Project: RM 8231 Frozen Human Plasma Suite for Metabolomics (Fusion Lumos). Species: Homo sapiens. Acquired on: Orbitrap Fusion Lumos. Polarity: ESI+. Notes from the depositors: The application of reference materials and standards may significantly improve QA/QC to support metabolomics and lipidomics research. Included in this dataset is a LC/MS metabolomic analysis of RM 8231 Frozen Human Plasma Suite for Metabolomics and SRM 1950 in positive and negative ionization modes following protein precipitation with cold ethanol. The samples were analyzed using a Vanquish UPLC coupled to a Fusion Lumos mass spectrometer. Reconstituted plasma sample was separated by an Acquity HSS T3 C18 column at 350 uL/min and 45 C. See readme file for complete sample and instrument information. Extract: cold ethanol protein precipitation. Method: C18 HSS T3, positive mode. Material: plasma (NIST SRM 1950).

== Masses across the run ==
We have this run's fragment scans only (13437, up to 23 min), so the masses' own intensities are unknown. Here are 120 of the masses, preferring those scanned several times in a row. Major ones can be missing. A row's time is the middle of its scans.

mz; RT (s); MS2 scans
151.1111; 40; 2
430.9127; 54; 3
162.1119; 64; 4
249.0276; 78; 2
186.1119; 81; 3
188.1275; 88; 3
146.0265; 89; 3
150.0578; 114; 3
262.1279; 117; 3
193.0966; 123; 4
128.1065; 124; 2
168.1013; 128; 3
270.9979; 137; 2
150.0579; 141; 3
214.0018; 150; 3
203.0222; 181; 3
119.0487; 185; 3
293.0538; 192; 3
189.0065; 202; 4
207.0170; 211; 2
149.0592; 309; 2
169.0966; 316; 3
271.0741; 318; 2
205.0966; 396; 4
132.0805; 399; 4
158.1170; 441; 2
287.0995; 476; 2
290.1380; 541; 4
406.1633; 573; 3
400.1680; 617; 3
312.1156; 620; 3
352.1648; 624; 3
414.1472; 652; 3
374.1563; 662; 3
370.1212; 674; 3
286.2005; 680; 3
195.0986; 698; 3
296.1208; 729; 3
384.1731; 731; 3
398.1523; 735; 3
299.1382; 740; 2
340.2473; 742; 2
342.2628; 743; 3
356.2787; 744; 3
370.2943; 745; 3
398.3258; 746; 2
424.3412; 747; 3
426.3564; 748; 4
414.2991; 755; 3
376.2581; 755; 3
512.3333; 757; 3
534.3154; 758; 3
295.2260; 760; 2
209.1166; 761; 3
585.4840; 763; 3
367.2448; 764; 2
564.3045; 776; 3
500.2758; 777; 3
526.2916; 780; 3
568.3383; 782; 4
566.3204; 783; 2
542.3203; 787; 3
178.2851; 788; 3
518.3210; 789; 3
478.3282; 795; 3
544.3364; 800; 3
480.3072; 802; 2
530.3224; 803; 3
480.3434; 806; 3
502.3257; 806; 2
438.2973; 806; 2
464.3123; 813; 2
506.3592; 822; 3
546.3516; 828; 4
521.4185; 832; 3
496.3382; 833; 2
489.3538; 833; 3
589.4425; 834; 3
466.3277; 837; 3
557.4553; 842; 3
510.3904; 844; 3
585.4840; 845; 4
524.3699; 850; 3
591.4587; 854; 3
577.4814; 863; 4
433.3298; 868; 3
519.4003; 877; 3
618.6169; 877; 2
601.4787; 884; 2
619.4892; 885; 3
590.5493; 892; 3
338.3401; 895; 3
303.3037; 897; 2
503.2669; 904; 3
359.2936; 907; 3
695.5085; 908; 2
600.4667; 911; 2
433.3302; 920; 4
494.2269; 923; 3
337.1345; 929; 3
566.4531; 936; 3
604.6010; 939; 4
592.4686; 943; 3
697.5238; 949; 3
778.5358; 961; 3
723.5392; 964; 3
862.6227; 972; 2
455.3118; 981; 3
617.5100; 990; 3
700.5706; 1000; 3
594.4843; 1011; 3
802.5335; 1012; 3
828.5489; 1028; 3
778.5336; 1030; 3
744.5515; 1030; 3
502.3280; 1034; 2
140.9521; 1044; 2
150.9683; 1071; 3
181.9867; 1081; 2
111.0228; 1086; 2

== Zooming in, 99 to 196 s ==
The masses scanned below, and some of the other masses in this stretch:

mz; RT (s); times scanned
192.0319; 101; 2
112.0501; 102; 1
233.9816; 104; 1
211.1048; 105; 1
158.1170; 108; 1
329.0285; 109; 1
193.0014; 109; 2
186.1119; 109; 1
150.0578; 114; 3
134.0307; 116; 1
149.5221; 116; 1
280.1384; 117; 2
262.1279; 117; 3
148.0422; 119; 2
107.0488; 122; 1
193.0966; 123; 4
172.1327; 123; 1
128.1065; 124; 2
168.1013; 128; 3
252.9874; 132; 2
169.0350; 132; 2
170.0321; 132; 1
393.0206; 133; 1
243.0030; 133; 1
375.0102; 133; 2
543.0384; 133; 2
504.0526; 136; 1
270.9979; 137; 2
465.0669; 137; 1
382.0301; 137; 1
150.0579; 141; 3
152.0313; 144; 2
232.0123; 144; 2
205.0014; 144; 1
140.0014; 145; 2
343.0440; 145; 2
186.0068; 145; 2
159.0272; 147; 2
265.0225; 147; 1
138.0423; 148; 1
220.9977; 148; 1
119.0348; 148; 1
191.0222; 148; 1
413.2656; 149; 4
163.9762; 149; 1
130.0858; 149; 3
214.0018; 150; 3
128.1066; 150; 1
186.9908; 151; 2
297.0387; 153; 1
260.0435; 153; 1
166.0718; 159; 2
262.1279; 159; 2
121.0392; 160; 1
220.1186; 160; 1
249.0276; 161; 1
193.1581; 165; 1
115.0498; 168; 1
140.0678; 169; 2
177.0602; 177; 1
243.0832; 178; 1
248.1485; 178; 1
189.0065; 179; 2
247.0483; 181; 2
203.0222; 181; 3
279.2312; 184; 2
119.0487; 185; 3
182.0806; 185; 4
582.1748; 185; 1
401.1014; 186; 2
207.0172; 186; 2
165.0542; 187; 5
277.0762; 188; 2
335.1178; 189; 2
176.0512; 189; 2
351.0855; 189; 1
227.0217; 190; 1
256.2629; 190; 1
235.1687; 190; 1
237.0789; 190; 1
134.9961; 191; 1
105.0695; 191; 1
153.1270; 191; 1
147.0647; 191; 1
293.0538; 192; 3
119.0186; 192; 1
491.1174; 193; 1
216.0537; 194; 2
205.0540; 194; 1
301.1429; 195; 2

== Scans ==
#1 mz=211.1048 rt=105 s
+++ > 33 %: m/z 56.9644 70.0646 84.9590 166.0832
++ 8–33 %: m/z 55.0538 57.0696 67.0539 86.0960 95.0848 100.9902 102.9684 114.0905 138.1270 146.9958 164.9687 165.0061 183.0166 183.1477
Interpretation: Tentative composition C8H16N2NaO3+. Another ion of the same compound would help confirm this.

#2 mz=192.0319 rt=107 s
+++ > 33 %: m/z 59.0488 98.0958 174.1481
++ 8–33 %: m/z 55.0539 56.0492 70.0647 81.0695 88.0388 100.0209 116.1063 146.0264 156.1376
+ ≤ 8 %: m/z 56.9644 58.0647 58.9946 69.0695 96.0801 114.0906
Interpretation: The ion is C6H10NO4S+. This scan alone may not settle the call. Some main peaks are unassigned, so the spectrum may be mixed.

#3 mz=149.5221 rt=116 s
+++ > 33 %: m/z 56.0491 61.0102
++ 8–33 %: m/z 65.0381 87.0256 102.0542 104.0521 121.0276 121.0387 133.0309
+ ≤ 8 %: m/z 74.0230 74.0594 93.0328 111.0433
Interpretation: Unknown.

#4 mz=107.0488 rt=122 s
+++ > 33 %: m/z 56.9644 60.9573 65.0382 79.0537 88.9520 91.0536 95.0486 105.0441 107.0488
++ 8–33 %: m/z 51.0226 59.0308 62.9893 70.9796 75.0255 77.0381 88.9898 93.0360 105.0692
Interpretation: The ion is C7H7O+.

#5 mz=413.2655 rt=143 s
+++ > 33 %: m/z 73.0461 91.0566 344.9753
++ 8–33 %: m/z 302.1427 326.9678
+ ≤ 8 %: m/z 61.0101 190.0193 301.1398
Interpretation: The ion is C24H38NaO4+. This scan alone may not settle the call. Some main peaks are unassigned, so the spectrum may be mixed.

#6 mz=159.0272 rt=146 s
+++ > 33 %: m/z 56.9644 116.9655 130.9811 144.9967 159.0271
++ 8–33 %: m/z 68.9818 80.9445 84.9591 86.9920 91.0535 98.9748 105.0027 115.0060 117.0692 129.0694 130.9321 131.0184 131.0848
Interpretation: The ion is C5H4N4NaO+. Another ion of the same compound would help confirm this. Some main peaks are unassigned, so the spectrum may be mixed.

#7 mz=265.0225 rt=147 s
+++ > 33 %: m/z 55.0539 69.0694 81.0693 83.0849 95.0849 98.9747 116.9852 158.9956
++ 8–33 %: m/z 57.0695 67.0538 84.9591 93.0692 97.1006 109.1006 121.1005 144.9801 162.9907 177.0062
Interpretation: Likely calcium adduct ion: CaC7H13O8+. This scan alone may not settle the call. Estimated probability 0.82.

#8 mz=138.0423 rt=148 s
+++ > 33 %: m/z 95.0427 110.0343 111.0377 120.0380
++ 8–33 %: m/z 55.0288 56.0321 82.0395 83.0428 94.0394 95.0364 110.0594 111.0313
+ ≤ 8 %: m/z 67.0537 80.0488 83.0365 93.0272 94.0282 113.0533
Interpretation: Losses from the precursor: HCN to 111.0313, HNCO to 95.0364. Low-mass fragments fit 110.0343 C4H4N3O+, 94.0394 C4H4N3+, 94.0282 C5H4NO+, 82.0395 C3H4N3+, 80.0488 C5H6N+, 55.0288 C2H3N2+.

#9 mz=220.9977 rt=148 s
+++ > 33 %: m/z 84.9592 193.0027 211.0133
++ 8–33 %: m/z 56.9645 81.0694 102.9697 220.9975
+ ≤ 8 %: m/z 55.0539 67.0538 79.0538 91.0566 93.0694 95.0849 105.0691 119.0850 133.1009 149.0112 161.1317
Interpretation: Likely calcium adduct ion: CaC6H5N4O3+. Estimated probability 0.55.

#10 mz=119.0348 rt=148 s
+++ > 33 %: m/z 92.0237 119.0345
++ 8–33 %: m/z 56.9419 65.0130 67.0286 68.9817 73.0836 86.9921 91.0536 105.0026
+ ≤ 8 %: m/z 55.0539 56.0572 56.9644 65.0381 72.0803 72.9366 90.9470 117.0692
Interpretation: The ion is C5H3N4+. Another ion of the same compound would help confirm this.

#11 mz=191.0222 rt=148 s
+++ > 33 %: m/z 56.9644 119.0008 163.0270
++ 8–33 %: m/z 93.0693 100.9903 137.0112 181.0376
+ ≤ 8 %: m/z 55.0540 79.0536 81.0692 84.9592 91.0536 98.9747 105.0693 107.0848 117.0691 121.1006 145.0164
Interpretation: Likely calcium adduct ion: CaC5H11O5+. Estimated probability 0.77.

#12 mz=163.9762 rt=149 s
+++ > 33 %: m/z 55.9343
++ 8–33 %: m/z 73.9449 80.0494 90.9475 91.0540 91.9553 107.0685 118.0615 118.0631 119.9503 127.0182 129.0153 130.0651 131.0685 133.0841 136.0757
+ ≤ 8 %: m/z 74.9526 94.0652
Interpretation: Likely iron adduct ion: FeC3H8O4+. Estimated probability 0.94.

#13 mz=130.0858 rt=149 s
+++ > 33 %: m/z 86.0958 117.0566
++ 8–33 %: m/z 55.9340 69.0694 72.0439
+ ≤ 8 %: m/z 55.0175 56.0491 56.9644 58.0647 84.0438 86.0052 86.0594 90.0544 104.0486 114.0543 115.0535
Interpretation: C6H12NO2+; most likely C6H11NO2 as [M+H]+. No structure assigned. Estimated probability 0.76.
Annotated peaks: 55.0175 C3H3O+ (C3H9NO lost); 56.0491 C3H6N+ (C3H6O2 lost); 58.0647 C3H8N+ (C3H4O2 lost); 69.0694 C5H9+ (CH3NO2 lost); 72.0439 C3H6NO+ (C3H6O lost); 84.0438 C4H6NO+ (C2H6O lost); 86.0594 C4H8NO+ (C2H4O lost); 86.0958 C5H12N+ (CO2 lost); 90.0544 C3H8NO2+ (C3H4 lost)

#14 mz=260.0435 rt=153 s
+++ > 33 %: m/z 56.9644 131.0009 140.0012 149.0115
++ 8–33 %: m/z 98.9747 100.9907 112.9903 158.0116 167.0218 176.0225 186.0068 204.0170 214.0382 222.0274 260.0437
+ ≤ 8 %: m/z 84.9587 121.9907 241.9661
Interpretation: Losses from the precursor: CH2O2 to 214.0382, C5H7NO3 to 131.0009, C8H13NO5 to 56.9644.

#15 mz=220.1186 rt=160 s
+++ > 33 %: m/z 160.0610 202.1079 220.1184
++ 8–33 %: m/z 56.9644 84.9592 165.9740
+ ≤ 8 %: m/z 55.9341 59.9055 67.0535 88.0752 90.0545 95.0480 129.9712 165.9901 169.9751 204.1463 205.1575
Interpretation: Tentatively Zeatin, CC(=CCNc1nc[nH]c2ncnc1-2)CO or a related isomer (C10H13N5O, [M+H]+). Estimated probability 0.55. Likely class: Imidazopyrimidines.
Candidates for C10H13N5O [M+H]+, with the chance of each: 0.33 Zeatin, CC(=CCNc1nc[nH]c2ncnc1-2)CO; 0.05 2-(5-methyloxolan-2-yl)-7H-purin-6-amine, CC1CCC(c2nc(N)c3[nH]cnc3n2)O1; 0.62 other
Annotated peaks: 67.0535 C5H7+; 88.0752 C4H10NO+; 95.0480 C6H7O+; 160.0610 C7H6N5+ (C3H8O lost); 202.1079 C10H12N5+ (H2O lost); 220.1184 C10H14N5O+ (precursor)

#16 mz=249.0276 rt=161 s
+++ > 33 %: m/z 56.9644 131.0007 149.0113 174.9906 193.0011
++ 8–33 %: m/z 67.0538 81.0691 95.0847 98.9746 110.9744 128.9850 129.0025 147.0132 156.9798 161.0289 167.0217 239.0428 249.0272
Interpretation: Low-mass fragments fit 67.0538 C5H7+.

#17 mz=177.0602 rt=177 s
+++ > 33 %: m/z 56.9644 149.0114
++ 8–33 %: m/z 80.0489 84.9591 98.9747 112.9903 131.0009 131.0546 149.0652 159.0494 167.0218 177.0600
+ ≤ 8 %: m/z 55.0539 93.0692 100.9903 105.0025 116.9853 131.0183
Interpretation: Losses from the precursor: H2O to 159.0494, CO to 149.0652, CH2O2 to 131.0546.

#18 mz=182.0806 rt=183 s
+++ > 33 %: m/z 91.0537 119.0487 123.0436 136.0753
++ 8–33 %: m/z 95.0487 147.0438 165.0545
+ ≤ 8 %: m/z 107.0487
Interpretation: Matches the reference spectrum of Tyrosine. Formula C9H11NO3, ion [M+H]+, structure NC(Cc1ccc(O)cc1)C(=O)O. (Organic acids and derivatives > Carboxylic acids and derivatives).
Annotated peaks: 91.0537 C7H7+ (C2H5NO3 lost); 95.0487 C6H7O+ (C3H5NO2 lost); 107.0487 C7H7O+ (C2H5NO2 lost); 119.0487 C8H7O+ (CH5NO2 lost); 123.0436 C7H7O2+ (C2H5NO lost); 136.0753 C8H10NO+ (CH2O2 lost); 147.0438 C9H7O2+ (H2O + NH3 lost); 165.0545 C9H9O3+ (NH3 lost)

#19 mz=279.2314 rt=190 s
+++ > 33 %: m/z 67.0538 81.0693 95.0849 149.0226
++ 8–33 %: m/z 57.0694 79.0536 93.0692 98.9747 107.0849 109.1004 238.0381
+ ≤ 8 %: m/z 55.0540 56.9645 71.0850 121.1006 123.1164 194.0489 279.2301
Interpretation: The ion is C18H31O2+. Estimated probability 1.00. Likely class: Fatty Acyls.
Annotated peaks: 55.0540 C4H7+; 57.0694 C4H9+; 67.0538 C5H7+; 71.0850 C5H11+; 79.0536 C6H7+; 81.0693 C6H9+; 93.0692 C7H9+; 95.0849 C7H11+; 107.0849 C8H11+; 109.1004 C8H13+; 121.1006 C9H13+; 123.1164 C9H15+; 279.2301 C18H31O2+ (precursor)

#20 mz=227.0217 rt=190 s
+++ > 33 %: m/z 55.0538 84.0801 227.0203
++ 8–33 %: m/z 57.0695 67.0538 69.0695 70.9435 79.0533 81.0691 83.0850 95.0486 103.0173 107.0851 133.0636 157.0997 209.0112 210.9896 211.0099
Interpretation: Losses from the precursor: H2O to 209.0112. Low-mass fragments fit 95.0486 C6H7O+, 79.0533 C6H7+, 69.0695 C5H9+, 67.0538 C5H7+, 57.0695 C4H9+, 55.0538 C4H7+.

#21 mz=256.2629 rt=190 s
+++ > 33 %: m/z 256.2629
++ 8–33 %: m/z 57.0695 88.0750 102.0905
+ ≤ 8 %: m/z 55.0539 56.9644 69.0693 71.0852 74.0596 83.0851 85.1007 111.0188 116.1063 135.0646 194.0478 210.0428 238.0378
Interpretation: Likely Palmitamide, CCCCCCCCCCCCCCCC(N)=O or a close isomer (C16H33NO, [M+H]+). Estimated probability 0.85.
Annotated peaks: 55.0539 C4H7+; 57.0695 C4H9+; 69.0693 C5H9+; 71.0852 C5H11+; 74.0596 C3H8NO+; 83.0851 C6H11+; 85.1007 C6H13+; 88.0750 C4H10NO+; 102.0905 C5H12NO+; 116.1063 C6H14NO+; 256.2629 C16H34NO+ (precursor)

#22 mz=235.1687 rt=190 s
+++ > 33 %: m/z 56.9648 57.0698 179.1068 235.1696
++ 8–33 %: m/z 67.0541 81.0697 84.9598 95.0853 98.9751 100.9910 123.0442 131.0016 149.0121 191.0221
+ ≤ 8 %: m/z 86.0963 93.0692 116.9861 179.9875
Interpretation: Losses from the precursor: C4H8 to 179.1068. Low-mass fragments fit 95.0853 C7H11+, 93.0692 C7H9+, 86.0963 C5H12N+, 81.0697 C6H9+, 67.0541 C5H7+, 57.0698 C4H9+.

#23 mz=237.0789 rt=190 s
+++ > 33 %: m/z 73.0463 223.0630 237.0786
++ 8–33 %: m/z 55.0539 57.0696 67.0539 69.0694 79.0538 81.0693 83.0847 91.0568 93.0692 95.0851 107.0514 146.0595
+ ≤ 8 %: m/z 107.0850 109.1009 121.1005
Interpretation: Likely siloxane background ion. Estimated probability 0.95.

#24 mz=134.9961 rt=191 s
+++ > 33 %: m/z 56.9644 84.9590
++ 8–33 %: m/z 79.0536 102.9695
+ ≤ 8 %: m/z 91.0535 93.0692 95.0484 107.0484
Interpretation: Likely calcium adduct ion: CaC2H7O4+. Estimated probability 0.78.

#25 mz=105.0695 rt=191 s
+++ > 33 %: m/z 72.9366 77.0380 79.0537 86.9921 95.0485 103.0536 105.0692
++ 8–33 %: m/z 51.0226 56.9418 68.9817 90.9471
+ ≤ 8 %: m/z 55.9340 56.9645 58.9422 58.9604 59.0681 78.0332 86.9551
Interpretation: Tentative composition C8H9+.

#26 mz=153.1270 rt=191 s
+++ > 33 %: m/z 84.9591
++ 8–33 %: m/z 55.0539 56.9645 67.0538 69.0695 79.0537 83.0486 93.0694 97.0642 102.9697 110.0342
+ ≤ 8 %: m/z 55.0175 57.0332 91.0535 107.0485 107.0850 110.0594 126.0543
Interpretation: C10H17O+; most likely C10H16O as [M+H]+. No structure assigned. Some main peaks are unassigned, so the spectrum may be mixed.

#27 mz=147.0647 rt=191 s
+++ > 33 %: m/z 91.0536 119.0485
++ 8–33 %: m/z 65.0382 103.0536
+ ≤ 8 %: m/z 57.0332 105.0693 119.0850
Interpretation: Low-mass fragments fit 57.0332 C3H5O+.

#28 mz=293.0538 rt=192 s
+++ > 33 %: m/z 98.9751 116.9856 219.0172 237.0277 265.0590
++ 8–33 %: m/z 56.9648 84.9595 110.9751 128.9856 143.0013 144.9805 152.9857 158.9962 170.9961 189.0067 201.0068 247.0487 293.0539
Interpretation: Likely calcium adduct ion: CaC9H17O8+. Estimated probability 0.96.

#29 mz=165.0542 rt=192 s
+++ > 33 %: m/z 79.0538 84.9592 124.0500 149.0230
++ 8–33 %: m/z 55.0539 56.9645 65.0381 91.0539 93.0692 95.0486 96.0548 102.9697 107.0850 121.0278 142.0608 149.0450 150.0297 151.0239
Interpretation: Comes out with scan 18, and together they fit one molecule, C9H11NO3, as [M+H]+ there and [M+H-NH3]+ here. That would make the ion C9H9O3+.

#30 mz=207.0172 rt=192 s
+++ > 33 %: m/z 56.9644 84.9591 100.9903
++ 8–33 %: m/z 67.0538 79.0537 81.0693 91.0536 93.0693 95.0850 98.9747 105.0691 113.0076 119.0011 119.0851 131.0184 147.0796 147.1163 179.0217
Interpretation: Likely calcium adduct ion: CaC5H11O6+. Estimated probability 0.72.

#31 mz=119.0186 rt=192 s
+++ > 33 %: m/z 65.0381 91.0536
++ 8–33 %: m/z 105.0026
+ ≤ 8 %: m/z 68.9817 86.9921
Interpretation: Likely magnesium adduct ion: MgC2H7O4+. This scan alone may not settle the call. Estimated probability 0.85.

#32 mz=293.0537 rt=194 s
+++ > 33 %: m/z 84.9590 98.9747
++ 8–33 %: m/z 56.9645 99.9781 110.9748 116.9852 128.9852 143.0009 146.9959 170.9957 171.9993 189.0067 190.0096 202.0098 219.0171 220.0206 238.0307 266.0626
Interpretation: Likely calcium adduct ion: CaC10H16NO5Na+. Estimated probability 0.67.

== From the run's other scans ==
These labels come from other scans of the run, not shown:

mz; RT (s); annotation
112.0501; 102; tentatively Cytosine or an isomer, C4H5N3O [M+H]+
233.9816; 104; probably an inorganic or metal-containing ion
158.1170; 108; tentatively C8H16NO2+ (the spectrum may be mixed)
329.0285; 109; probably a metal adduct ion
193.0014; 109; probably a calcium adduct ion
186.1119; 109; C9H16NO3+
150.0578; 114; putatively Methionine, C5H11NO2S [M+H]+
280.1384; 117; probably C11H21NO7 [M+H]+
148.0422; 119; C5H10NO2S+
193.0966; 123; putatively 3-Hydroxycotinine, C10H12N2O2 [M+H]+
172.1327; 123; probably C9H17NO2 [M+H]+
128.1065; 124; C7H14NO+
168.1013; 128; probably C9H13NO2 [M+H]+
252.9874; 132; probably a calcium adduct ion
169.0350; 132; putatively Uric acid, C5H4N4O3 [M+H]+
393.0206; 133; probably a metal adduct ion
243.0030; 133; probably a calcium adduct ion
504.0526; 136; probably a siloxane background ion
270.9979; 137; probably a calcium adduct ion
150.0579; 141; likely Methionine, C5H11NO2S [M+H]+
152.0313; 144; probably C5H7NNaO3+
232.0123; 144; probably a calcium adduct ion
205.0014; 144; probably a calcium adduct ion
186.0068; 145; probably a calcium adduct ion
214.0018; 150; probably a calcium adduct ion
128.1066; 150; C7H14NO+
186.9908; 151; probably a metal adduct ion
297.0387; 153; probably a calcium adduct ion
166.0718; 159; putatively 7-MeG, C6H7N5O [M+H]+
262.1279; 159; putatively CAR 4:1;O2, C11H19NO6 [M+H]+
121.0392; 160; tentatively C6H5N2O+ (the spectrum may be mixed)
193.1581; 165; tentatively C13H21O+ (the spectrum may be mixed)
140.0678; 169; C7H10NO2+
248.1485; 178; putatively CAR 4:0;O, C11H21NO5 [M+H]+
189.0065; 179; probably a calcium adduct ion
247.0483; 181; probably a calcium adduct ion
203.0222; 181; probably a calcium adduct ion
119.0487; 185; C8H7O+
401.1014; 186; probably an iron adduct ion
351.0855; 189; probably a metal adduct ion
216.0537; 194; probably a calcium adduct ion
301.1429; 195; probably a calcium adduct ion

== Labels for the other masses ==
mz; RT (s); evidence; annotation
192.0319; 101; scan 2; probably C6H10NO4S+ (the spectrum may be mixed)
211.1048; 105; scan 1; tentatively C8H16N2NaO3+
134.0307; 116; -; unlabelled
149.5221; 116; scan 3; unlabelled
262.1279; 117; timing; probably [M+H-H2O]+ of the molecule that gives 280.1384 (C11H21NO7)
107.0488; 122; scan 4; probably C7H7O+
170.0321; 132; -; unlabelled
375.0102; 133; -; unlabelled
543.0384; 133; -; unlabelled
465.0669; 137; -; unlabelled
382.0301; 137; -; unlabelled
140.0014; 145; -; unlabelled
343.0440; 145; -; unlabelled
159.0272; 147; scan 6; probably C5H4N4NaO+ (the spectrum may be mixed)
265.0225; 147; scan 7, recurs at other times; probably a calcium adduct ion (perhaps background, or a peak's tail)
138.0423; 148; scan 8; unlabelled
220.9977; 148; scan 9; probably a calcium adduct ion
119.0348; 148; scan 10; probably C5H3N4+
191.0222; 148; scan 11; probably a calcium adduct ion
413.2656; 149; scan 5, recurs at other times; probably C24H38NaO4+ (the spectrum may be mixed) (perhaps background, or a peak's tail)
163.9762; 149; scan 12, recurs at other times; probably an iron adduct ion (perhaps background, or a peak's tail)
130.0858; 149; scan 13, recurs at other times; probably C6H11NO2 [M+H]+ (perhaps background, or a peak's tail)
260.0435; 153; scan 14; unlabelled
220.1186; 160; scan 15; tentatively Zeatin or an isomer, C10H13N5O [M+H]+
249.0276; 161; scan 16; unlabelled
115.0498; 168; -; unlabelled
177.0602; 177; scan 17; unlabelled
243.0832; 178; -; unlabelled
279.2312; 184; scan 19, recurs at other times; C18H31O2+ (perhaps background, or a peak's tail)
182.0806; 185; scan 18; putatively Tyrosine, C9H11NO3 [M+H]+
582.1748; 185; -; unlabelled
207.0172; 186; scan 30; probably a calcium adduct ion
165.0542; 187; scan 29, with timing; probably [M+H-NH3]+ of the molecule that gives 182.0806 (putatively Tyrosine)
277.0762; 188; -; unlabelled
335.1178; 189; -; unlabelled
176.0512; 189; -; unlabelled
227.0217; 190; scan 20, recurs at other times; unlabelled (perhaps background, or a peak's tail)
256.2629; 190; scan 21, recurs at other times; likely Palmitamide or an isomer, C16H33NO [M+H]+, usually a lab contaminant (perhaps background, or a peak's tail)
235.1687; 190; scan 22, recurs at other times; unlabelled (perhaps background, or a peak's tail)
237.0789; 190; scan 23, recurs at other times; probably a siloxane background ion (perhaps background, or a peak's tail)
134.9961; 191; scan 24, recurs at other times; probably a calcium adduct ion (perhaps background, or a peak's tail)
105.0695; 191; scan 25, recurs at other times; tentatively C8H9+ (perhaps background, or a peak's tail)
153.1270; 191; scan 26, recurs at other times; probably C10H16O [M+H]+ (the spectrum may be mixed) (perhaps background, or a peak's tail)
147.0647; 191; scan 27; unlabelled
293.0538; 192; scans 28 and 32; probably a calcium adduct ion
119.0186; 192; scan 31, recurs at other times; probably a magnesium adduct ion (perhaps background, or a peak's tail)
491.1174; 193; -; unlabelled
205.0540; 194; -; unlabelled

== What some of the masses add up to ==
- At 117 s, 2 masses probably come from one molecule, C11H21NO7: 280.1384 [M+H]+ and 262.1279 [M+H-H2O]+.
- At 185 s, 2 masses probably come from one molecule, putatively Tyrosine (C9H11NO3): 182.0806 [M+H]+ and 165.0542 [M+H-NH3]+.